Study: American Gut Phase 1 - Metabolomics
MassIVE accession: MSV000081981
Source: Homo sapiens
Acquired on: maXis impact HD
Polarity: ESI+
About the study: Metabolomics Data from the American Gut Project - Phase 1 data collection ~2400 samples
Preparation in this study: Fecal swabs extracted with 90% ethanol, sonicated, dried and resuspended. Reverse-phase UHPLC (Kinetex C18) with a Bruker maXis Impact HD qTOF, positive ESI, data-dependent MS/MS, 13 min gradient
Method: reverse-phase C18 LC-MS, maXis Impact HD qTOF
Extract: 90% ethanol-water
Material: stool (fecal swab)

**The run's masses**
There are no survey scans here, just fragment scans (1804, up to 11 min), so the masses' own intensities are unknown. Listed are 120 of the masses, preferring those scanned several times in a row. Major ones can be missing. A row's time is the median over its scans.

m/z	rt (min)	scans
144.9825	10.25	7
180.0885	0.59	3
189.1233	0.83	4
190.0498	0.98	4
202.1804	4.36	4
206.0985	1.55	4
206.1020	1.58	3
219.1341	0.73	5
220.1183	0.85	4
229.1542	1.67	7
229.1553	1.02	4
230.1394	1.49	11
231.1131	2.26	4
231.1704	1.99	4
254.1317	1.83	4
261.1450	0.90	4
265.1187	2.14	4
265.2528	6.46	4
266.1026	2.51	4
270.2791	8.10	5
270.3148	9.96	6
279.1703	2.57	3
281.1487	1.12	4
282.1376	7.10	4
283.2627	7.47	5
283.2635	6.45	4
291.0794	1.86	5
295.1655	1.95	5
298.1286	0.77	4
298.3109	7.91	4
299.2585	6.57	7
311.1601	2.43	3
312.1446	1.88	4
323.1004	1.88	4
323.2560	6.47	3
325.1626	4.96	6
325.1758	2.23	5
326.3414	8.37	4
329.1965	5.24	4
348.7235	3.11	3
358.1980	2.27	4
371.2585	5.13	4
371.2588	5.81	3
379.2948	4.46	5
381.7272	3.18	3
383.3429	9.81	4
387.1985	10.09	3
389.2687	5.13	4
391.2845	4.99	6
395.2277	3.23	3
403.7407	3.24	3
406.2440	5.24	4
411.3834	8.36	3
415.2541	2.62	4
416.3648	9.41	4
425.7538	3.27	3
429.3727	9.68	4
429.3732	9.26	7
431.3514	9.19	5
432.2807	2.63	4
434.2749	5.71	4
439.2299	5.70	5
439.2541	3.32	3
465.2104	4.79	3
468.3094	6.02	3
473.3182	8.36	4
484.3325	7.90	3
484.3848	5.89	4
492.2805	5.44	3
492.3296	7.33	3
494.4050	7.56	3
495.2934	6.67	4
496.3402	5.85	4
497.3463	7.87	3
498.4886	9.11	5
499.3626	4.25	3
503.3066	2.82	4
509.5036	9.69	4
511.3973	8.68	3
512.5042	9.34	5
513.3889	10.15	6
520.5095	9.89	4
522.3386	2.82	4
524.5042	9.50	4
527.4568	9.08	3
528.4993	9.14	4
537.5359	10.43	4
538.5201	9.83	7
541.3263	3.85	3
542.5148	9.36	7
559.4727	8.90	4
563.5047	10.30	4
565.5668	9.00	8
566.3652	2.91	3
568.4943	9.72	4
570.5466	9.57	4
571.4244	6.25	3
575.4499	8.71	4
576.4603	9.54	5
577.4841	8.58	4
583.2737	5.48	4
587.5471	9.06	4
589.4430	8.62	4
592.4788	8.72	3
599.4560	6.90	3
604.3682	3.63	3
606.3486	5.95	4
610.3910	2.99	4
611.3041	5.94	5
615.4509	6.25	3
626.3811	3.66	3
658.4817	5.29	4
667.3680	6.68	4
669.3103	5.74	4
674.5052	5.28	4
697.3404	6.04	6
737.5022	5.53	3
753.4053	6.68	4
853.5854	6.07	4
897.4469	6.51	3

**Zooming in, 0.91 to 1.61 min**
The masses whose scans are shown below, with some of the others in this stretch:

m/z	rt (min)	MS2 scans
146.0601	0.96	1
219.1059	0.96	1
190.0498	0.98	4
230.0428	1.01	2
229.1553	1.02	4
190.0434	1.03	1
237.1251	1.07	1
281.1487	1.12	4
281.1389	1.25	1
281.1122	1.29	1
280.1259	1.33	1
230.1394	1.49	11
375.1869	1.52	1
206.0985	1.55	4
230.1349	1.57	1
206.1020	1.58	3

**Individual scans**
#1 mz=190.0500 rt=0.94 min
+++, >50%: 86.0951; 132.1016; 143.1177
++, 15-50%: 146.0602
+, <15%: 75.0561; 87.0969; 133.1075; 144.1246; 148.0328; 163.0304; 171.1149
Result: Tentative composition C10H8NO3+. Much of the strong signal is not assigned to this ion.

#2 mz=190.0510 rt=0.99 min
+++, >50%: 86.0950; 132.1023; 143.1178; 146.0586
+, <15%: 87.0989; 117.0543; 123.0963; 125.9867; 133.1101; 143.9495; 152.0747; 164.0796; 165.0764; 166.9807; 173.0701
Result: Tentative composition C10H8NO3+. This scan alone may not settle the call. Much of the strong signal is not assigned to this ion.

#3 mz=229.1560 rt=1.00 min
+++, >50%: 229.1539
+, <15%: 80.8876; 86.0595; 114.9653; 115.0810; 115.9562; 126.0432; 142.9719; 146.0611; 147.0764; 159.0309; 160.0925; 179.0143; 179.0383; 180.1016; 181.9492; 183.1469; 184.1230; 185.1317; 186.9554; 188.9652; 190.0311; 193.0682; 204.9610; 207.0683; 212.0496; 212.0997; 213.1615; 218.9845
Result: Tentative composition C11H21N2O3+. This scan alone may not settle the call.

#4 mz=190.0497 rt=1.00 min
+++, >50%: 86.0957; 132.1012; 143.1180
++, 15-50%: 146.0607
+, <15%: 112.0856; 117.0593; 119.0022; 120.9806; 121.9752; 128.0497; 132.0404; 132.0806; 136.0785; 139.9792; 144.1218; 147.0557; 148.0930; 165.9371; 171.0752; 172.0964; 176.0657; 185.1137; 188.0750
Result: Tentative composition C10H8NO3+. This scan alone may not settle the call. Much of the strong signal is not assigned to this ion.

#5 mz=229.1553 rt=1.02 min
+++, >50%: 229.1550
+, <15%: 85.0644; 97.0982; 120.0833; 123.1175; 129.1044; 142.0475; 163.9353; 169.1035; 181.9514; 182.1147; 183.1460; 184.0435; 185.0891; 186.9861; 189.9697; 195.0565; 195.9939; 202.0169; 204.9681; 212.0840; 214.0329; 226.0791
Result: Tentative composition C11H21N2O3+. This scan alone may not settle the call.

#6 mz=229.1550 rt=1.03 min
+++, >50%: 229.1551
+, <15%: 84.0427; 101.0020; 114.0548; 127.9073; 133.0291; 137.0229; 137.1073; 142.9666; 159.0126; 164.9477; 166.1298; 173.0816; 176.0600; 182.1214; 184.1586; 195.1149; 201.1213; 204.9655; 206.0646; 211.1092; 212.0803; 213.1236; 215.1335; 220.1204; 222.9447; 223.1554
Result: The ion is C11H21N2O3+. This scan alone may not settle the call.

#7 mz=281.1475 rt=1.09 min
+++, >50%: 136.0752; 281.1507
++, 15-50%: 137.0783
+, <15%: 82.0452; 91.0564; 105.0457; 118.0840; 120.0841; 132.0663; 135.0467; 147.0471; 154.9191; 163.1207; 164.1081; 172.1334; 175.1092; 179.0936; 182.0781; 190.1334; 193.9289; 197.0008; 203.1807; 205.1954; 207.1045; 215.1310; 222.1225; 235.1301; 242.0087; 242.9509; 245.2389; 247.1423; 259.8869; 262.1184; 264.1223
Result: Tentatively Tyrosyl-Valine, CC(C)C(NC(=O)C(N)Cc1ccc(O)cc1)C(=O)O or a related isomer (C14H20N2O4, [M+H]+). This scan alone may not settle the call. (p = 0.54).
Peak formulas, by exact mass:
- 281.1507 C14H21N2O4+ (precursor)
- 264.1223 C14H18NO4+ (loss of NH3)
- 179.0936 C10H13NO2+•
- 172.1334 C9H18NO2+ (loss of C5H3NO2)
- 136.0752 C8H10NO+ (loss of C6H11NO3)
Ranked candidates for C14H20N2O4 [M+H]+:
- Tyrosyl-Valine, CC(C)C(NC(=O)C(N)Cc1ccc(O)cc1)C(=O)O (17%)
- not listed (83%)

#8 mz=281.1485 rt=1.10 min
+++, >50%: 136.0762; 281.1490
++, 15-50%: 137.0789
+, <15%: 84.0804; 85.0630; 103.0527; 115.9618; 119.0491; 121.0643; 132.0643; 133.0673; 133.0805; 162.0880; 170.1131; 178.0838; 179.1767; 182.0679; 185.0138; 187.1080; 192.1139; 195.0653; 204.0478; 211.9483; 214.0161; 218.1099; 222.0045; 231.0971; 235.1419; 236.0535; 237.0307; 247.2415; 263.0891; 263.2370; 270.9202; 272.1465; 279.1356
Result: Tentatively Tyrosyl-Valine, CC(C)C(NC(=O)C(N)Cc1ccc(O)cc1)C(=O)O or a related isomer (C14H20N2O4, [M+H]+). (p = 0.58). Likely class: Carboxylic acids and derivatives.
Peak formulas, by exact mass:
- 281.1490 C14H21N2O4+ (precursor)
- 195.0653 C10H11O4+ (loss of C4H10N2)
- 187.1080 C8H15N2O3+ (loss of C6H6O)
- 136.0762 C8H10NO+ (loss of C6H11NO3)
- 132.0643 C5H10NO3+ (loss of C9H11NO)
- 121.0643 C8H9O+ (loss of C6H12N2O3)
- 119.0491 C8H7O+ (loss of C6H14N2O3)
- 84.0804 C5H10N+ (loss of C9H11NO4)
Ranked candidates for C14H20N2O4 [M+H]+:
- Tyrosyl-Valine, CC(C)C(NC(=O)C(N)Cc1ccc(O)cc1)C(=O)O (22%)
- not listed (78%)

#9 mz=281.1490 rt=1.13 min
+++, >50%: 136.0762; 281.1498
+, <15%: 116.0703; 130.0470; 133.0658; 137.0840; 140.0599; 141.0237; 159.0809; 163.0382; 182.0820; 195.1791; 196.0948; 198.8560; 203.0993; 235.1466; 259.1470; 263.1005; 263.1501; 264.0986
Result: C14H21N2O4+; most likely C14H20N2O4 as [M+H]+. No structure assigned. (p = 0.94). Likely class: Carboxylic acids and derivatives.
Peak formulas, by exact mass:
- 281.1498 C14H21N2O4+ (precursor)
- 136.0762 C8H10NO+ (loss of C6H11NO3)
- 116.0703 C5H10NO2+ (loss of C9H11NO2)

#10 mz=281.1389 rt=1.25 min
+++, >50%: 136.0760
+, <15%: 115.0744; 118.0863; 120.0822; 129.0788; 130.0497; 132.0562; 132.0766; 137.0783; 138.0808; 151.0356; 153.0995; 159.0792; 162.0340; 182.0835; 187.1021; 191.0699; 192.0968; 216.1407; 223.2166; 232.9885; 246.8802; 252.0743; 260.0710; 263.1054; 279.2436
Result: By mass alone: 136.0760 C8H10NO+, 118.0863 C5H12NO2+. Candidate ion formulas, none certain: C16H17N4O+ 0.18.

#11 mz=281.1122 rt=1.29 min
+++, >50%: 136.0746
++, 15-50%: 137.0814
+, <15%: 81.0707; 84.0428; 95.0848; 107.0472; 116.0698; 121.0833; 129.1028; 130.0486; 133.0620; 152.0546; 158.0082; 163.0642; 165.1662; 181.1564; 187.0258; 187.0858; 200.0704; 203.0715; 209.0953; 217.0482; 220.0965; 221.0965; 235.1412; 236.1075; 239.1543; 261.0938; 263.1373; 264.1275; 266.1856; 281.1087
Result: By mass alone: 129.1028 C6H13N2O+, 95.0848 C7H11+, 81.0707 C6H9+. Candidate ion formulas, none certain: C13H17N2O5+ 0.14.

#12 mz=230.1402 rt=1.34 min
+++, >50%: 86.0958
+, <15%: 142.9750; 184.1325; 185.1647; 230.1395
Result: The ion is C11H20NO4+. (p = 0.95). Likely class: Carboxylic acids and derivatives. This scan alone may not settle the call.
Peak formulas, by exact mass:
- 230.1395 C11H20NO4+ (precursor)
- 184.1325 C10H18NO2+ (loss of CH2O2)
- 86.0958 C5H12N+ (loss of C6H8O4)

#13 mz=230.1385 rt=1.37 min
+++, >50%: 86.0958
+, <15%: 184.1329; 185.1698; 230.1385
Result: The ion is C11H20NO4+. (p = 0.97). Likely class: Carboxylic acids and derivatives.
Peak formulas, by exact mass:
- 230.1385 C11H20NO4+ (precursor)
- 86.0958 C5H12N+ (loss of C6H8O4)

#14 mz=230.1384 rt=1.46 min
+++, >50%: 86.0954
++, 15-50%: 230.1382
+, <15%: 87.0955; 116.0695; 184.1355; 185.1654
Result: C11H20NO4+; most likely C11H19NO4 as [M+H]+. No structure assigned. (p = 0.79). Likely class: Carboxylic acids and derivatives. This scan alone may not settle the call.
Peak formulas, by exact mass:
- 230.1382 C11H20NO4+ (precursor)
- 116.0695 C5H10NO2+ (loss of C6H10O2)
- 86.0954 C5H12N+ (loss of C6H8O4)

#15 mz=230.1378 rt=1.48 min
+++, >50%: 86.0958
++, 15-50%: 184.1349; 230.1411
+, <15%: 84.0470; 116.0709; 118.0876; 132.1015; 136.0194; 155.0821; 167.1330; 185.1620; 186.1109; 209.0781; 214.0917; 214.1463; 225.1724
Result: C11H20NO4+; most likely C11H19NO4 as [M+H]+. No structure assigned. (p = 0.79). Likely class: Carboxylic acids and derivatives. This scan alone may not settle the call.
Peak formulas, by exact mass:
- 132.1015 C6H14NO2+ (loss of C5H6O2)
- 116.0709 C5H10NO2+ (loss of C6H10O2)
- 86.0958 C5H12N+ (loss of C6H8O4)

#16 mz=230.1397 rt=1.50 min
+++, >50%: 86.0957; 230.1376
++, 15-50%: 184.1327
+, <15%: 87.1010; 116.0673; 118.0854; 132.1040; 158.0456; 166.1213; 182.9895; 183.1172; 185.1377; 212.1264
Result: C11H20NO4+; most likely C11H19NO4 as [M+H]+. No structure assigned. (p = 0.88). Likely class: Carboxylic acids and derivatives. This scan alone may not settle the call.
Peak formulas, by exact mass:
- 230.1376 C11H20NO4+ (precursor)
- 212.1264 C11H18NO3+ (loss of H2O)
- 184.1327 C10H18NO2+ (loss of CH2O2)
- 166.1213 C10H16NO+ (loss of CH2O2 + H2O)
- 86.0957 C5H12N+ (loss of C6H8O4)
Ranked candidates for C11H19NO4 [M+H]+:
- 1-(5-carboxypentyl)pyrrolidine-2-carboxylic acid, O=C(O)CCCCCN1CCCC1C(=O)O (44%)
- CC(C)CC(C(=O)O)N1CCCC1C(=O)O (4%)
- not listed (52%)

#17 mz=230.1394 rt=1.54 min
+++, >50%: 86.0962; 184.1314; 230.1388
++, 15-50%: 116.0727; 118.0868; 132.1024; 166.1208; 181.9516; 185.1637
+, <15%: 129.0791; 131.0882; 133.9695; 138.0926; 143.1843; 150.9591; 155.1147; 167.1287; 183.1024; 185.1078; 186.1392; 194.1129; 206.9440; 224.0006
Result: C11H20NO4+; most likely C11H19NO4 as [M+H]+. No structure assigned.

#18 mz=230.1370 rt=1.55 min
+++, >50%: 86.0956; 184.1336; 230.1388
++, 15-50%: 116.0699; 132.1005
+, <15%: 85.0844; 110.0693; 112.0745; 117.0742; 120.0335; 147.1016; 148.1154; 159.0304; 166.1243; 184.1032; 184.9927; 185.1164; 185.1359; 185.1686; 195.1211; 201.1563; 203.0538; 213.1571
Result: C11H20NO4+; most likely C11H19NO4 as [M+H]+. No structure assigned. This scan alone may not settle the call. (p = 0.85).
Peak formulas, by exact mass:
- 230.1388 C11H20NO4+ (precursor)
- 185.1164 C10H17O3+ (loss of CH3NO)
- 184.1336 C10H18NO2+ (loss of CH2O2)
- 147.1016 C7H15O3+ (loss of C4H5NO)
- 116.0699 C5H10NO2+ (loss of C6H10O2)
- 112.0745 C6H10NO+ (loss of C5H10O3)
- 86.0956 C5H12N+ (loss of C6H8O4)
Ranked candidates for C11H19NO4 [M+H]+:
- 1-(5-carboxypentyl)pyrrolidine-2-carboxylic acid, O=C(O)CCCCCN1CCCC1C(=O)O (39%)
- CC(C)CC(C(=O)O)N1CCCC1C(=O)O (3%)
- not listed (58%)

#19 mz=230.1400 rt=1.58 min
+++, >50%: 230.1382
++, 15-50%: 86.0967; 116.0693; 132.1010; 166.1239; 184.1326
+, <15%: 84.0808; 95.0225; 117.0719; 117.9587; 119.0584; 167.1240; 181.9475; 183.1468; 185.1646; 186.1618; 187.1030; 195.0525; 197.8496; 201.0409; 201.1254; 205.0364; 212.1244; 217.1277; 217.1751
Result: Tentative composition C11H20NO4+. This scan alone may not settle the call. (p = 0.79).
Peak formulas, by exact mass:
- 230.1382 C11H20NO4+ (precursor)
- 184.1326 C10H18NO2+ (loss of CH2O2)
- 132.1010 C6H14NO2+ (loss of C5H6O2)
- 86.0967 C5H12N+ (loss of C6H8O4)
- 84.0808 C5H10N+ (loss of C6H10O4)

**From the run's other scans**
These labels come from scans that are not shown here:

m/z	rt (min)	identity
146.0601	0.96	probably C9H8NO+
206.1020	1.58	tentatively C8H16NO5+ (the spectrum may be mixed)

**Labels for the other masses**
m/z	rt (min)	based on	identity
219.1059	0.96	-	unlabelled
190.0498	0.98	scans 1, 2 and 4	tentatively C10H8NO3+ (the spectrum may be mixed)
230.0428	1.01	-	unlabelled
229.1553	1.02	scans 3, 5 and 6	tentatively C11H21N2O3+
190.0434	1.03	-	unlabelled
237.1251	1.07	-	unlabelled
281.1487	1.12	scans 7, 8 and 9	tentatively Tyrosyl-Valine or an isomer, C14H20N2O4 [M+H]+
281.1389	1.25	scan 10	unlabelled
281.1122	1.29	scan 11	unlabelled
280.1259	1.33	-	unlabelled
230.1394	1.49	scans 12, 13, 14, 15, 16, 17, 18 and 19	probably C11H19NO4 [M+H]+
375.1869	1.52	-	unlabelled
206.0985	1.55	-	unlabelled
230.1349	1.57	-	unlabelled